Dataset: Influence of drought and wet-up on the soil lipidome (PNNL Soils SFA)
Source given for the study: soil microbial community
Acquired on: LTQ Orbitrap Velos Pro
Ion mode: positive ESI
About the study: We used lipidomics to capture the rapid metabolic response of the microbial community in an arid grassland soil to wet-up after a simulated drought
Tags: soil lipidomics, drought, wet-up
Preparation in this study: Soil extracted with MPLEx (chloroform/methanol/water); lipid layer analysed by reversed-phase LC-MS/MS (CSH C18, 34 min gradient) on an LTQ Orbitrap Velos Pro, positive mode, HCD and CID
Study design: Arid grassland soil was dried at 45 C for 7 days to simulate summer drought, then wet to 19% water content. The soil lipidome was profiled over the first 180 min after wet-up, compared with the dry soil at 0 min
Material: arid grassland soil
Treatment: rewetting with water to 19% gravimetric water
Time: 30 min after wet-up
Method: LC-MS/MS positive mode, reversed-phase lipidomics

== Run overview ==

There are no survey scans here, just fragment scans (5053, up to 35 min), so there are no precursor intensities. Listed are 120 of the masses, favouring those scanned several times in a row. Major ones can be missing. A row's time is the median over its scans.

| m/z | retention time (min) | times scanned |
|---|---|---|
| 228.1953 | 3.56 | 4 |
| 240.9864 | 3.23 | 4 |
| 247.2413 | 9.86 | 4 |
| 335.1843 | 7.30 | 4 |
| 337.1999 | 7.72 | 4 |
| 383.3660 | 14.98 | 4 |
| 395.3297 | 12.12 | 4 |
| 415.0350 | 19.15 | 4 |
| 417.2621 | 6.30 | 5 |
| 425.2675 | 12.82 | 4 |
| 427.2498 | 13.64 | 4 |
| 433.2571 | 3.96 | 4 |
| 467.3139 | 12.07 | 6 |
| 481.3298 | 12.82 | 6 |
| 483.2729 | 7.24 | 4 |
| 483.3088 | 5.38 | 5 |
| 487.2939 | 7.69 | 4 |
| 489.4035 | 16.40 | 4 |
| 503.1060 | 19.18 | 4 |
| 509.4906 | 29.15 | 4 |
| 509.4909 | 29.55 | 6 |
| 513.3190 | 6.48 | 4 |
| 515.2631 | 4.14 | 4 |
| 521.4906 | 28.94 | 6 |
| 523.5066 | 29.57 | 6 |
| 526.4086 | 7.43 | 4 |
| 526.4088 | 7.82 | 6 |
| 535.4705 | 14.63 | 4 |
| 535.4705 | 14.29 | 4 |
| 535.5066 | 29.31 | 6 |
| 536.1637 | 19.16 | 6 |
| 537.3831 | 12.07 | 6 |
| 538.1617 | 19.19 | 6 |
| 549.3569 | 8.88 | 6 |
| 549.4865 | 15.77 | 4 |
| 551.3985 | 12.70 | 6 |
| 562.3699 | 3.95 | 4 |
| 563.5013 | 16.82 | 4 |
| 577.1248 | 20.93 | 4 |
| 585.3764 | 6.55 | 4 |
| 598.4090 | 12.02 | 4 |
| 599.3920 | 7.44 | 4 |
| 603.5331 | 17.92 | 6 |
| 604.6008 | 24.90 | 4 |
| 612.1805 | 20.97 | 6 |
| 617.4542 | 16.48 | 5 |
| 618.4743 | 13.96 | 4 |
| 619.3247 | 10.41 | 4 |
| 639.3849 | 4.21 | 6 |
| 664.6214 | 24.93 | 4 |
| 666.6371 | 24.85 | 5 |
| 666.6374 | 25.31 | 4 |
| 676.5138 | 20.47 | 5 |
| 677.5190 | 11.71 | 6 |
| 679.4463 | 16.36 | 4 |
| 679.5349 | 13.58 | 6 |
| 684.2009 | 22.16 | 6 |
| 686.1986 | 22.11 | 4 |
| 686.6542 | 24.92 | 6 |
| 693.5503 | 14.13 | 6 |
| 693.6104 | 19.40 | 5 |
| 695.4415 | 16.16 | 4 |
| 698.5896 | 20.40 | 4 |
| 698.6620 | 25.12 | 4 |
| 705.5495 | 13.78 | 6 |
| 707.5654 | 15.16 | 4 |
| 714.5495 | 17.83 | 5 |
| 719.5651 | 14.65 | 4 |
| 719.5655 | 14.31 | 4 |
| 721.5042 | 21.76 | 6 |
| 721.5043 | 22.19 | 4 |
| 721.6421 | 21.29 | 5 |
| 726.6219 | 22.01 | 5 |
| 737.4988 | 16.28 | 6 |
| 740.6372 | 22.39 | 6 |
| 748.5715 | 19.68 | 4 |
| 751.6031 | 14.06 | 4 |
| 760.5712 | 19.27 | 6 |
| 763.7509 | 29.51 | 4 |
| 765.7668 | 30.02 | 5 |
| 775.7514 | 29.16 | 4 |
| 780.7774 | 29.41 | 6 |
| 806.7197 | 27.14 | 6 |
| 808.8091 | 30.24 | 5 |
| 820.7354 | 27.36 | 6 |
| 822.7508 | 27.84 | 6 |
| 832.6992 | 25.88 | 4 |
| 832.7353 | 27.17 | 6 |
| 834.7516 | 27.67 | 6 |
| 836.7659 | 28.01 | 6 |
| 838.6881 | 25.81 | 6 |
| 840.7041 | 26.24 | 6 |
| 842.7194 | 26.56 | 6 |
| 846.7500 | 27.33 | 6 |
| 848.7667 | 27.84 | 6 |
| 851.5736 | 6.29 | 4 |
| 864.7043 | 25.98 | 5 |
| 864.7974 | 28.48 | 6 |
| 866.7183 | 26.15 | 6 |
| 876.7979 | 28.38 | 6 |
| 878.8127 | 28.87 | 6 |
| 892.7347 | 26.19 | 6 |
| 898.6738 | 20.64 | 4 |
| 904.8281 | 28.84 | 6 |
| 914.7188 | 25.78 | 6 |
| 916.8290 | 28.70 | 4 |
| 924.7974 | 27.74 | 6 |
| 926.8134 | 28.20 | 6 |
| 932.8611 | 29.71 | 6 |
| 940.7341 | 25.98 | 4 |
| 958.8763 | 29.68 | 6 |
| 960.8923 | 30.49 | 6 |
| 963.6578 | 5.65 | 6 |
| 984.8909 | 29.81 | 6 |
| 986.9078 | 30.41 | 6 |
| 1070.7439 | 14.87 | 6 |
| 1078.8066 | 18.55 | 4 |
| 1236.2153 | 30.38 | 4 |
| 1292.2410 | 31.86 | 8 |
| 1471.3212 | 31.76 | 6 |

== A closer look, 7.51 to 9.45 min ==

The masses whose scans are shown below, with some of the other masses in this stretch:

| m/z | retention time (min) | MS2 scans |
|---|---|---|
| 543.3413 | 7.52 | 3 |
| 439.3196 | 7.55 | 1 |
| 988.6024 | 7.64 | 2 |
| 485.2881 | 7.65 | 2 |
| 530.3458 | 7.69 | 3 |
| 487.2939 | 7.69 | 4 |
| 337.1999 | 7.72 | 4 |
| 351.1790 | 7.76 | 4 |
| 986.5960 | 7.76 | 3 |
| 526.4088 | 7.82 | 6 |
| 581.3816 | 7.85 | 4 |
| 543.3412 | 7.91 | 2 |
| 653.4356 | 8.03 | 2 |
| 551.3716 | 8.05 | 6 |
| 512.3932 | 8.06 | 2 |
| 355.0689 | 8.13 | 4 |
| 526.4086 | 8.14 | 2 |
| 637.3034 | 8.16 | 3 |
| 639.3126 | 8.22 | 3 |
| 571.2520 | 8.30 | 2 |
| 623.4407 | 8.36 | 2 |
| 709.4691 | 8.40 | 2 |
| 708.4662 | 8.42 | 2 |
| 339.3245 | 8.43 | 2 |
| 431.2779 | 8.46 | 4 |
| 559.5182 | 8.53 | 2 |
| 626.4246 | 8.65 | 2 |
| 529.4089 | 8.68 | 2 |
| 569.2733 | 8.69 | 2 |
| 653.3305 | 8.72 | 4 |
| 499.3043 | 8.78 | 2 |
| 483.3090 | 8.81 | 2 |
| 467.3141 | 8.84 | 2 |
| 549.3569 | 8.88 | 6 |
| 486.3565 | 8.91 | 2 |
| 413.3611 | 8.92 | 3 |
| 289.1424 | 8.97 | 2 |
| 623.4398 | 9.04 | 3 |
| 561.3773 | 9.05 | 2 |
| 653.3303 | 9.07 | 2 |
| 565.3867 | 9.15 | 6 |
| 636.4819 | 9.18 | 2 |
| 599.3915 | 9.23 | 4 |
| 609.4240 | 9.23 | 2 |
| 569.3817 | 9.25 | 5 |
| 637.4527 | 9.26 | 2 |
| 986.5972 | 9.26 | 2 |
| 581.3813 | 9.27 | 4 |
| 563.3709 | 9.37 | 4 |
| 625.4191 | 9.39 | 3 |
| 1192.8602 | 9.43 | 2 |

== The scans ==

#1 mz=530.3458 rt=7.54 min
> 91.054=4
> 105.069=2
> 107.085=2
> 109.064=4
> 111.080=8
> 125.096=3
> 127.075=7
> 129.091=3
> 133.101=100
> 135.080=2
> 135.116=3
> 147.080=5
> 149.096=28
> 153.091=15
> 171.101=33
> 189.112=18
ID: Ion formula C31H48NO6+; adduct and structure open. (p = 0.92).
Annotated peaks: 111.080 C7H11O+; 127.075 C7H11O2+; 133.101 C10H13+; 147.080 C10H11O+; 149.096 C10H13O+; 153.091 C9H13O2+; 171.101 C9H15O3+; 189.112 C9H17O4+

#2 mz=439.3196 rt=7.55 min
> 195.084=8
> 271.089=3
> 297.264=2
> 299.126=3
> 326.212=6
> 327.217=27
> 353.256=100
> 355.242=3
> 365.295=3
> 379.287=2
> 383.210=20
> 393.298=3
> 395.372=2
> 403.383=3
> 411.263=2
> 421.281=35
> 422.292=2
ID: Tentative composition C29H43O3+. A better scan would help confirm this. Much of the strong signal is not assigned to this ion.

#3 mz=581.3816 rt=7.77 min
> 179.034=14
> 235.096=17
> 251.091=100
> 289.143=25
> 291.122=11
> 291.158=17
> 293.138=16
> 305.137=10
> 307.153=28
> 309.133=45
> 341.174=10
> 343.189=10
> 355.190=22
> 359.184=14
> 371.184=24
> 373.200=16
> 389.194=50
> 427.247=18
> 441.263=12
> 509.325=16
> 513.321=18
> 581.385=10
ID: Tentative composition C36H53O6+. (p = 0.58).
Annotated peaks: 179.034 C9H7O4+; 235.096 C13H15O4+; 251.091 C13H15O5+; 289.143 C17H21O4+; 291.122 C16H19O5+; 291.158 C17H23O4+; 293.138 C16H21O5+; 305.137 C17H21O5+; 307.153 C17H23O5+; 309.133 C16H21O6+; 341.174 C21H25O4+; 343.189 C21H27O4+; 355.190 C22H27O4+; 359.184 C21H27O5+; 371.184 C22H27O5+; 373.200 C22H29O5+; 389.194 C22H29O6+ (loss of C14H24); 427.247 C26H35O5+ (loss of C10H18O); 441.263 C27H37O5+ (loss of C9H16O); 509.325 C32H45O5+ (loss of C4H8O); 581.385 C36H53O6+ precursor

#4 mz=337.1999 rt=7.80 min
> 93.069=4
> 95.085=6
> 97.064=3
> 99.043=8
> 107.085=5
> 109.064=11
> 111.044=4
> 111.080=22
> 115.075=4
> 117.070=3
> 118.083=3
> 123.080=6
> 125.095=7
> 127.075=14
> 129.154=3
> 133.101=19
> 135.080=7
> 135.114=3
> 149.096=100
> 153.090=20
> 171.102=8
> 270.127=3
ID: Formula candidates: C19H29O5+, score 0.83. Under C19H29O5+: fragment formulas: 171.102 C9H15O3+, 153.090 C9H13O2+, 149.096 C10H13O+, 135.080 C9H11O+, 133.101 C10H13+, 127.075 C7H11O2+, 125.095 C8H13O+, 123.080 C8H11O+, 111.080 C7H11O+, 111.044 C6H7O2+, 109.064 C7H9O+, 107.085 C8H11+, 99.043 C5H7O2+, 95.085 C7H11+. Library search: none.

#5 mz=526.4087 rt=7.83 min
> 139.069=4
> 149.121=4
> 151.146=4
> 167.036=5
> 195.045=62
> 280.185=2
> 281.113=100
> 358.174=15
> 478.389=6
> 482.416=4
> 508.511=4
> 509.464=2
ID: Ion formula C30H56NO6+; adduct and structure open. A better scan would help confirm this.

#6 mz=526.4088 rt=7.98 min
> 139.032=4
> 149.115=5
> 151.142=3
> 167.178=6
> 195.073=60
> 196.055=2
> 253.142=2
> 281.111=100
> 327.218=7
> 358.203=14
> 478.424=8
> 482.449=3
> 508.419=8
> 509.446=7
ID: Tentative composition C30H56NO6+. A better scan would help confirm this.

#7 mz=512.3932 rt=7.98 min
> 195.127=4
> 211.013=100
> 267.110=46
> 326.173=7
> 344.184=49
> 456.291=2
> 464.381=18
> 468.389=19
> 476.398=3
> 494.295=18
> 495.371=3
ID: Tentative composition C29H54NO6+. A better scan would help confirm this.

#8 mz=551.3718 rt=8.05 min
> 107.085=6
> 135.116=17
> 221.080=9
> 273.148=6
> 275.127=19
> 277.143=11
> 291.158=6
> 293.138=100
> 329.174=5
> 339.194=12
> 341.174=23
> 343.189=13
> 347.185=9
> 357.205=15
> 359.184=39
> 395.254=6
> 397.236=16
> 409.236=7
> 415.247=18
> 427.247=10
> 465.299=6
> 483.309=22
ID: Tentative composition C35H51O5+. (p = 0.76). Class: Prenol lipids.
Annotated peaks: 107.085 C8H11+; 135.116 C10H15+; 221.080 C12H13O4+; 273.148 C17H21O3+; 275.127 C16H19O4+; 277.143 C16H21O4+; 291.158 C17H23O4+; 293.138 C16H21O5+; 329.174 C20H25O4+; 339.194 C22H27O3+; 341.174 C21H25O4+; 343.189 C21H27O4+; 347.185 C20H27O5+; 357.205 C22H29O4+ (loss of C13H22O); 359.184 C21H27O5+ (loss of C14H24); 397.236 C25H33O4+ (loss of C10H18O); 409.236 C26H33O4+ (loss of C9H18O); 415.247 C25H35O5+ (loss of C10H16); 427.247 C26H35O5+ (loss of C9H16); 465.299 C30H41O4+ (loss of C5H10O); 483.309 C30H43O5+ (loss of C5H8)

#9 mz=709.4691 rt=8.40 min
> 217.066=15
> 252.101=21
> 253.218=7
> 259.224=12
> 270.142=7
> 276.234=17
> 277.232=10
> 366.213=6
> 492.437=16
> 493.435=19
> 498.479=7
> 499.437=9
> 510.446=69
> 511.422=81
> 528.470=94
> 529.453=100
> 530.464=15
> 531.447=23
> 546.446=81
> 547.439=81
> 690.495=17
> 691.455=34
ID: Tentative composition C39H66NO10+. What was isolated is the M+1 isotope of that ion.

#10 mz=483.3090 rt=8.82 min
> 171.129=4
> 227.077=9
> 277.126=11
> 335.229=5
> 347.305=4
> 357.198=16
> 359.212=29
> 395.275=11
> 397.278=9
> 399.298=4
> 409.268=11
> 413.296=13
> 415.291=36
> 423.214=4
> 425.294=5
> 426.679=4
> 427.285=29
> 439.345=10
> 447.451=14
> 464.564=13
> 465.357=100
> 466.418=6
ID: Ion formula C30H43O5+; adduct and structure open. A better scan would help confirm this. Much of the strong signal is not assigned to this ion.

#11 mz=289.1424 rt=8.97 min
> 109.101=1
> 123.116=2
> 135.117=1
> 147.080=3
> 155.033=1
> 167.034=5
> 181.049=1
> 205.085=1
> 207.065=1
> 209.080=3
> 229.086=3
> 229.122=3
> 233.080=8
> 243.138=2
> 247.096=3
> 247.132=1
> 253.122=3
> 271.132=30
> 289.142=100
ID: Ion formula C17H21O4+; adduct and structure open. (p = 1.00).
Annotated peaks: 123.116 C9H15+ (loss of C8H6O4); 147.080 C10H11O+ (loss of C7H10O3); 167.034 C8H7O4+ (loss of C9H14); 209.080 C11H13O4+ (loss of C6H8); 229.086 C14H13O3+ (loss of C3H8O); 229.122 C15H17O2+ (loss of C2H4O2); 233.080 C13H13O4+ (loss of C4H8); 243.138 C16H19O2+ (loss of CH2O2); 247.096 C14H15O4+ (loss of C3H6); 253.122 C17H17O2+ (loss of 2 H2O); 271.132 C17H19O3+ (loss of H2O); 289.142 C17H21O4+ precursor

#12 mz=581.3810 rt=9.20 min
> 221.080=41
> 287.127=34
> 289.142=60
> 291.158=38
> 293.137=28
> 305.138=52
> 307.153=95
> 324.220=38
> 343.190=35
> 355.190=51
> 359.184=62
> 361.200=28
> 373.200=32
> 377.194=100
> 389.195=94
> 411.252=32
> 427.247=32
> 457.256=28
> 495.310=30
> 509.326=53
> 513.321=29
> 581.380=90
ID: Tentative composition C36H53O6+. (p = 0.88).
Annotated peaks: 221.080 C12H13O4+; 287.127 C17H19O4+; 289.142 C17H21O4+; 291.158 C17H23O4+; 293.137 C16H21O5+; 305.138 C17H21O5+; 307.153 C17H23O5+; 343.190 C21H27O4+; 355.190 C22H27O4+; 359.184 C21H27O5+; 361.200 C21H29O5+; 373.200 C22H29O5+; 377.194 C21H29O6+; 389.195 C22H29O6+ (loss of C14H24); 411.252 C26H35O4+ (loss of C10H18O2); 427.247 C26H35O5+ (loss of C10H18O); 457.256 C27H37O6+ (loss of C9H16); 495.310 C31H43O5+ (loss of C5H10O); 509.326 C32H45O5+ (loss of C4H8O); 513.321 C31H45O6+ (loss of C5H8); 581.380 C36H53O6+ precursor

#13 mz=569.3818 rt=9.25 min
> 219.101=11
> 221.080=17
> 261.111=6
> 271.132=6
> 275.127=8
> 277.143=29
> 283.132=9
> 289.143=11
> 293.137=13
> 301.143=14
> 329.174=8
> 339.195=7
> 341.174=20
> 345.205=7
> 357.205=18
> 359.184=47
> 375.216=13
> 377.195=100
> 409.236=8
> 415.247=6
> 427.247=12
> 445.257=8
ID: C35H53O6+; most likely C35H52O6 as [M+H]+. No structure assigned. (p = 0.97).
Annotated peaks: 219.101 C13H15O3+; 221.080 C12H13O4+; 261.111 C15H17O4+; 271.132 C17H19O3+; 275.127 C16H19O4+; 277.143 C16H21O4+; 283.132 C18H19O3+; 289.143 C17H21O4+; 293.137 C16H21O5+; 301.143 C18H21O4+; 329.174 C20H25O4+; 339.195 C22H27O3+; 341.174 C21H25O4+; 345.205 C21H29O4+; 357.205 C22H29O4+; 359.184 C21H27O5+; 375.216 C22H31O5+ (loss of C13H22O); 377.195 C21H29O6+ (loss of C14H24); 409.236 C26H33O4+ (loss of C9H20O2); 415.247 C25H35O5+ (loss of C10H18O); 427.247 C26H35O5+ (loss of C9H18O); 445.257 C26H37O6+ (loss of C9H16)

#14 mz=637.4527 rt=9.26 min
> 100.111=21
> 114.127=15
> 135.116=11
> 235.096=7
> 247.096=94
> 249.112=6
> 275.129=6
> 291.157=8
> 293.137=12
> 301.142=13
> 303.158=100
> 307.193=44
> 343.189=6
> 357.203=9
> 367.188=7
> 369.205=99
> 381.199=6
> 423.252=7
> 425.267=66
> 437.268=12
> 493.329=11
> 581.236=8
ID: Small ions: 135.116 C10H15+, 114.127 C7H16N+, 100.111 C6H14N+. Formula: undetermined. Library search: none.

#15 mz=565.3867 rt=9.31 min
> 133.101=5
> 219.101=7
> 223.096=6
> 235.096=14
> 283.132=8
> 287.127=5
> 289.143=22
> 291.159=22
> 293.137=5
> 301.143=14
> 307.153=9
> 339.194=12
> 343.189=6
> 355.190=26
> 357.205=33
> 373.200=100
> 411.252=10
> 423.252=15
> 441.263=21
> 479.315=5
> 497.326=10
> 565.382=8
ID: Tentative composition C36H53O5+. (p = 0.88).
Annotated peaks: 133.101 C10H13+; 219.101 C13H15O3+; 223.096 C12H15O4+; 235.096 C13H15O4+; 283.132 C18H19O3+; 287.127 C17H19O4+; 289.143 C17H21O4+; 291.159 C17H23O4+; 293.137 C16H21O5+; 301.143 C18H21O4+; 307.153 C17H23O5+; 339.194 C22H27O3+; 343.189 C21H27O4+; 355.190 C22H27O4+; 357.205 C22H29O4+; 373.200 C22H29O5+ (loss of C14H24); 411.252 C26H35O4+ (loss of C10H18O); 423.252 C27H35O4+ (loss of C9H18O); 441.263 C27H37O5+ (loss of C9H16); 479.315 C31H43O4+ (loss of C5H10O); 497.326 C31H45O5+ (loss of C5H8); 565.382 C36H53O5+ precursor

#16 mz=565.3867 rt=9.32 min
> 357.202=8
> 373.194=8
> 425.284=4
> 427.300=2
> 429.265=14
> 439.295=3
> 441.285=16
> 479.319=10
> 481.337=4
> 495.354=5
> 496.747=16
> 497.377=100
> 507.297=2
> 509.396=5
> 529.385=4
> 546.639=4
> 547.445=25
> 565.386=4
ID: Tentative composition C36H53O5+. A better scan would help confirm this.

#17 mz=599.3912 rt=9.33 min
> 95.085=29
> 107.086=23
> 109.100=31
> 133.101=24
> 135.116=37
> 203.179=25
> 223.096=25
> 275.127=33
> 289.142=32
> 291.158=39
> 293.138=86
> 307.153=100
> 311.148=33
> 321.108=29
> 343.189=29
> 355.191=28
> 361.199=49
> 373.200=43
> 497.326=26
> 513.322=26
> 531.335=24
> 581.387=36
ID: C36H55O7+; most likely C36H54O7 as [M+H]+. No structure assigned. (p = 0.89). Class: Prenol lipids.
Annotated peaks: 95.085 C7H11+; 107.086 C8H11+; 109.100 C8H13+; 133.101 C10H13+; 135.116 C10H15+; 203.179 C15H23+; 223.096 C12H15O4+; 275.127 C16H19O4+; 289.142 C17H21O4+; 291.158 C17H23O4+; 293.138 C16H21O5+; 307.153 C17H23O5+; 311.148 C16H23O6+; 343.189 C21H27O4+; 361.199 C21H29O5+; 373.200 C22H29O5+

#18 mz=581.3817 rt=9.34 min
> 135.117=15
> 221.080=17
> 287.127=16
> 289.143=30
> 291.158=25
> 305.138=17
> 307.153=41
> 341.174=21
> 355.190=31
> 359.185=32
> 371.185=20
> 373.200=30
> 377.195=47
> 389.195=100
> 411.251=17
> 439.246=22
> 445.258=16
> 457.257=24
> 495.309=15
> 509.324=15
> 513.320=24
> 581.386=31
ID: Tentative composition C36H53O6+. (p = 0.88).
Annotated peaks: 135.117 C10H15+; 221.080 C12H13O4+; 287.127 C17H19O4+; 289.143 C17H21O4+; 291.158 C17H23O4+; 305.138 C17H21O5+; 307.153 C17H23O5+; 341.174 C21H25O4+; 355.190 C22H27O4+; 359.185 C21H27O5+; 371.185 C22H27O5+; 373.200 C22H29O5+; 377.195 C21H29O6+; 389.195 C22H29O6+ (loss of C14H24); 411.251 C26H35O4+ (loss of C10H18O2); 439.246 C27H35O5+ (loss of C9H18O); 445.258 C26H37O6+ (loss of C10H16); 457.257 C27H37O6+ (loss of C9H16); 495.309 C31H43O5+ (loss of C5H10O); 509.324 C32H45O5+ (loss of C4H8O); 513.320 C31H45O6+ (loss of C5H8); 581.386 C36H53O6+ precursor

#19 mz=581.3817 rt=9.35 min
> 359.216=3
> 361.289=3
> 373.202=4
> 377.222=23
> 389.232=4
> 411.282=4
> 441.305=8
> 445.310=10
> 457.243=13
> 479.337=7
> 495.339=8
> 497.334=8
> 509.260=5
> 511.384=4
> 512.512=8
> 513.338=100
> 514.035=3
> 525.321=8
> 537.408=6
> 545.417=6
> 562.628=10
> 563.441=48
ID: Tentative composition C36H53O6+. A better scan would help confirm this.

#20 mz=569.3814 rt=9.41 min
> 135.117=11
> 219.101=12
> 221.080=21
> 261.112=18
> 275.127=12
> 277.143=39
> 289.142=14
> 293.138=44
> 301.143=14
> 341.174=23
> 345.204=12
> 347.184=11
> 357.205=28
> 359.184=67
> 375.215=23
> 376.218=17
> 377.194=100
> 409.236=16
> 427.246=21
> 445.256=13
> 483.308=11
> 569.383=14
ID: C35H53O6+; most likely C35H52O6 as [M+H]+. No structure assigned. (p = 0.95).
Annotated peaks: 135.117 C10H15+; 219.101 C13H15O3+; 221.080 C12H13O4+; 261.112 C15H17O4+; 275.127 C16H19O4+; 277.143 C16H21O4+; 289.142 C17H21O4+; 293.138 C16H21O5+; 301.143 C18H21O4+; 341.174 C21H25O4+; 345.204 C21H29O4+; 347.184 C20H27O5+; 357.205 C22H29O4+; 359.184 C21H27O5+; 375.215 C22H31O5+ (loss of C13H22O); 377.194 C21H29O6+ (loss of C14H24); 409.236 C26H33O4+ (loss of C9H20O2); 427.246 C26H35O5+ (loss of C9H18O); 445.256 C26H37O6+ (loss of C9H16); 483.308 C30H43O5+ (loss of C5H10O); 569.383 C35H53O6+ precursor

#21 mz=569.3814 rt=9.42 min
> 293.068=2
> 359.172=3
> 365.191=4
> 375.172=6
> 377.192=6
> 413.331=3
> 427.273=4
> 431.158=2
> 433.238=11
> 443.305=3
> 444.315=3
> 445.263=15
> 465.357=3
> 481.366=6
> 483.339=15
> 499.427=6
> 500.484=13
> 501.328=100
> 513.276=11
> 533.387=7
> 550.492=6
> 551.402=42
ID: Ion formula C35H53O6+; adduct and structure open. A better scan would help confirm this. Much of the strong signal is not assigned to this ion.

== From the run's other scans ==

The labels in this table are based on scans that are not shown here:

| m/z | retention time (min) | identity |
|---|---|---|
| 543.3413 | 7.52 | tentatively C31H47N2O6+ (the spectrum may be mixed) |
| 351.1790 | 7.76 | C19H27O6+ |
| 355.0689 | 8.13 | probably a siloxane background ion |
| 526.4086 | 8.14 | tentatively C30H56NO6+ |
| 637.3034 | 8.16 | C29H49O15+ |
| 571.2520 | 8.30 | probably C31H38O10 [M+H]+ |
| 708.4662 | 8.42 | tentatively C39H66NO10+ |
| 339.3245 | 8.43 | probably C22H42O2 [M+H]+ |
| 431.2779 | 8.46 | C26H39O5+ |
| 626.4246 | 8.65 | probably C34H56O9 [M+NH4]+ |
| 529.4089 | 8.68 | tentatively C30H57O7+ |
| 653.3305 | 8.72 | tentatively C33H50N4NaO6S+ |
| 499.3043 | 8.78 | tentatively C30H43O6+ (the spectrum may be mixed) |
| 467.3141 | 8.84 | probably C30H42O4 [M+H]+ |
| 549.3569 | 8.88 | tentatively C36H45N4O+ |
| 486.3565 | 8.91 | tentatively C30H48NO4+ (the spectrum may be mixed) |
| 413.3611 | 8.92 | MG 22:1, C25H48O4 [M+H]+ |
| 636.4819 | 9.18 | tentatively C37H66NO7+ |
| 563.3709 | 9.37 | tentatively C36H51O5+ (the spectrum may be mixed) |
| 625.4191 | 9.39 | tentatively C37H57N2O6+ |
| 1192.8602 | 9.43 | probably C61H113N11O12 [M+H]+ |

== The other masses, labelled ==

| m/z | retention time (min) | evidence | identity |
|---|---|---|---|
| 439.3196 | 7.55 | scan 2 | tentatively C29H43O3+ (the spectrum may be mixed) |
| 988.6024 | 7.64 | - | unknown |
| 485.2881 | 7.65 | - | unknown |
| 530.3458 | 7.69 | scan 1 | C31H48NO6+ |
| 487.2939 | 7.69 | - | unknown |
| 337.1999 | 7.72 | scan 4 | unknown |
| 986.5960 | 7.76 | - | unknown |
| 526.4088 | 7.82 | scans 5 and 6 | probably C30H56NO6+ |
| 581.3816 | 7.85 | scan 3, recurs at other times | tentatively C36H53O6+ (perhaps background, or a peak's tail) |
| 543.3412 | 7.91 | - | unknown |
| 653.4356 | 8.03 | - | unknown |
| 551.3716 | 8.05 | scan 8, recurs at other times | tentatively C35H51O5+ (perhaps background, or a peak's tail) |
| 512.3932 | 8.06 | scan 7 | tentatively C29H54NO6+ |
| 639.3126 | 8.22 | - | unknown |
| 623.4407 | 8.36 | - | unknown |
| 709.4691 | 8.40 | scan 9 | perhaps an isotope peak of C39H66NO10+ |
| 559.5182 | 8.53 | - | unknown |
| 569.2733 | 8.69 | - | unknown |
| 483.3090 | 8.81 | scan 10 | probably C30H43O5+ (the spectrum may be mixed) |
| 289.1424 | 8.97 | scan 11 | C17H21O4+ |
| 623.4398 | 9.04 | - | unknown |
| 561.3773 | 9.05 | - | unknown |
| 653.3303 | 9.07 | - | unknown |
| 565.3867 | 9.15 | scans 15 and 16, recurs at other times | tentatively C36H53O5+ (perhaps background, or a peak's tail) |
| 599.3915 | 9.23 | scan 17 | probably C36H54O7 [M+H]+ |
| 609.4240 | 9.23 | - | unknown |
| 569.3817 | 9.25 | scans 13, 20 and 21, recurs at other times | probably C35H52O6 [M+H]+ (perhaps background, or a peak's tail) |
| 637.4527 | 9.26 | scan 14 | unknown |
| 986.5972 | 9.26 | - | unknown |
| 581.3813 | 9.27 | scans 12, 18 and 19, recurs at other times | tentatively C36H53O6+ (perhaps background, or a peak's tail) |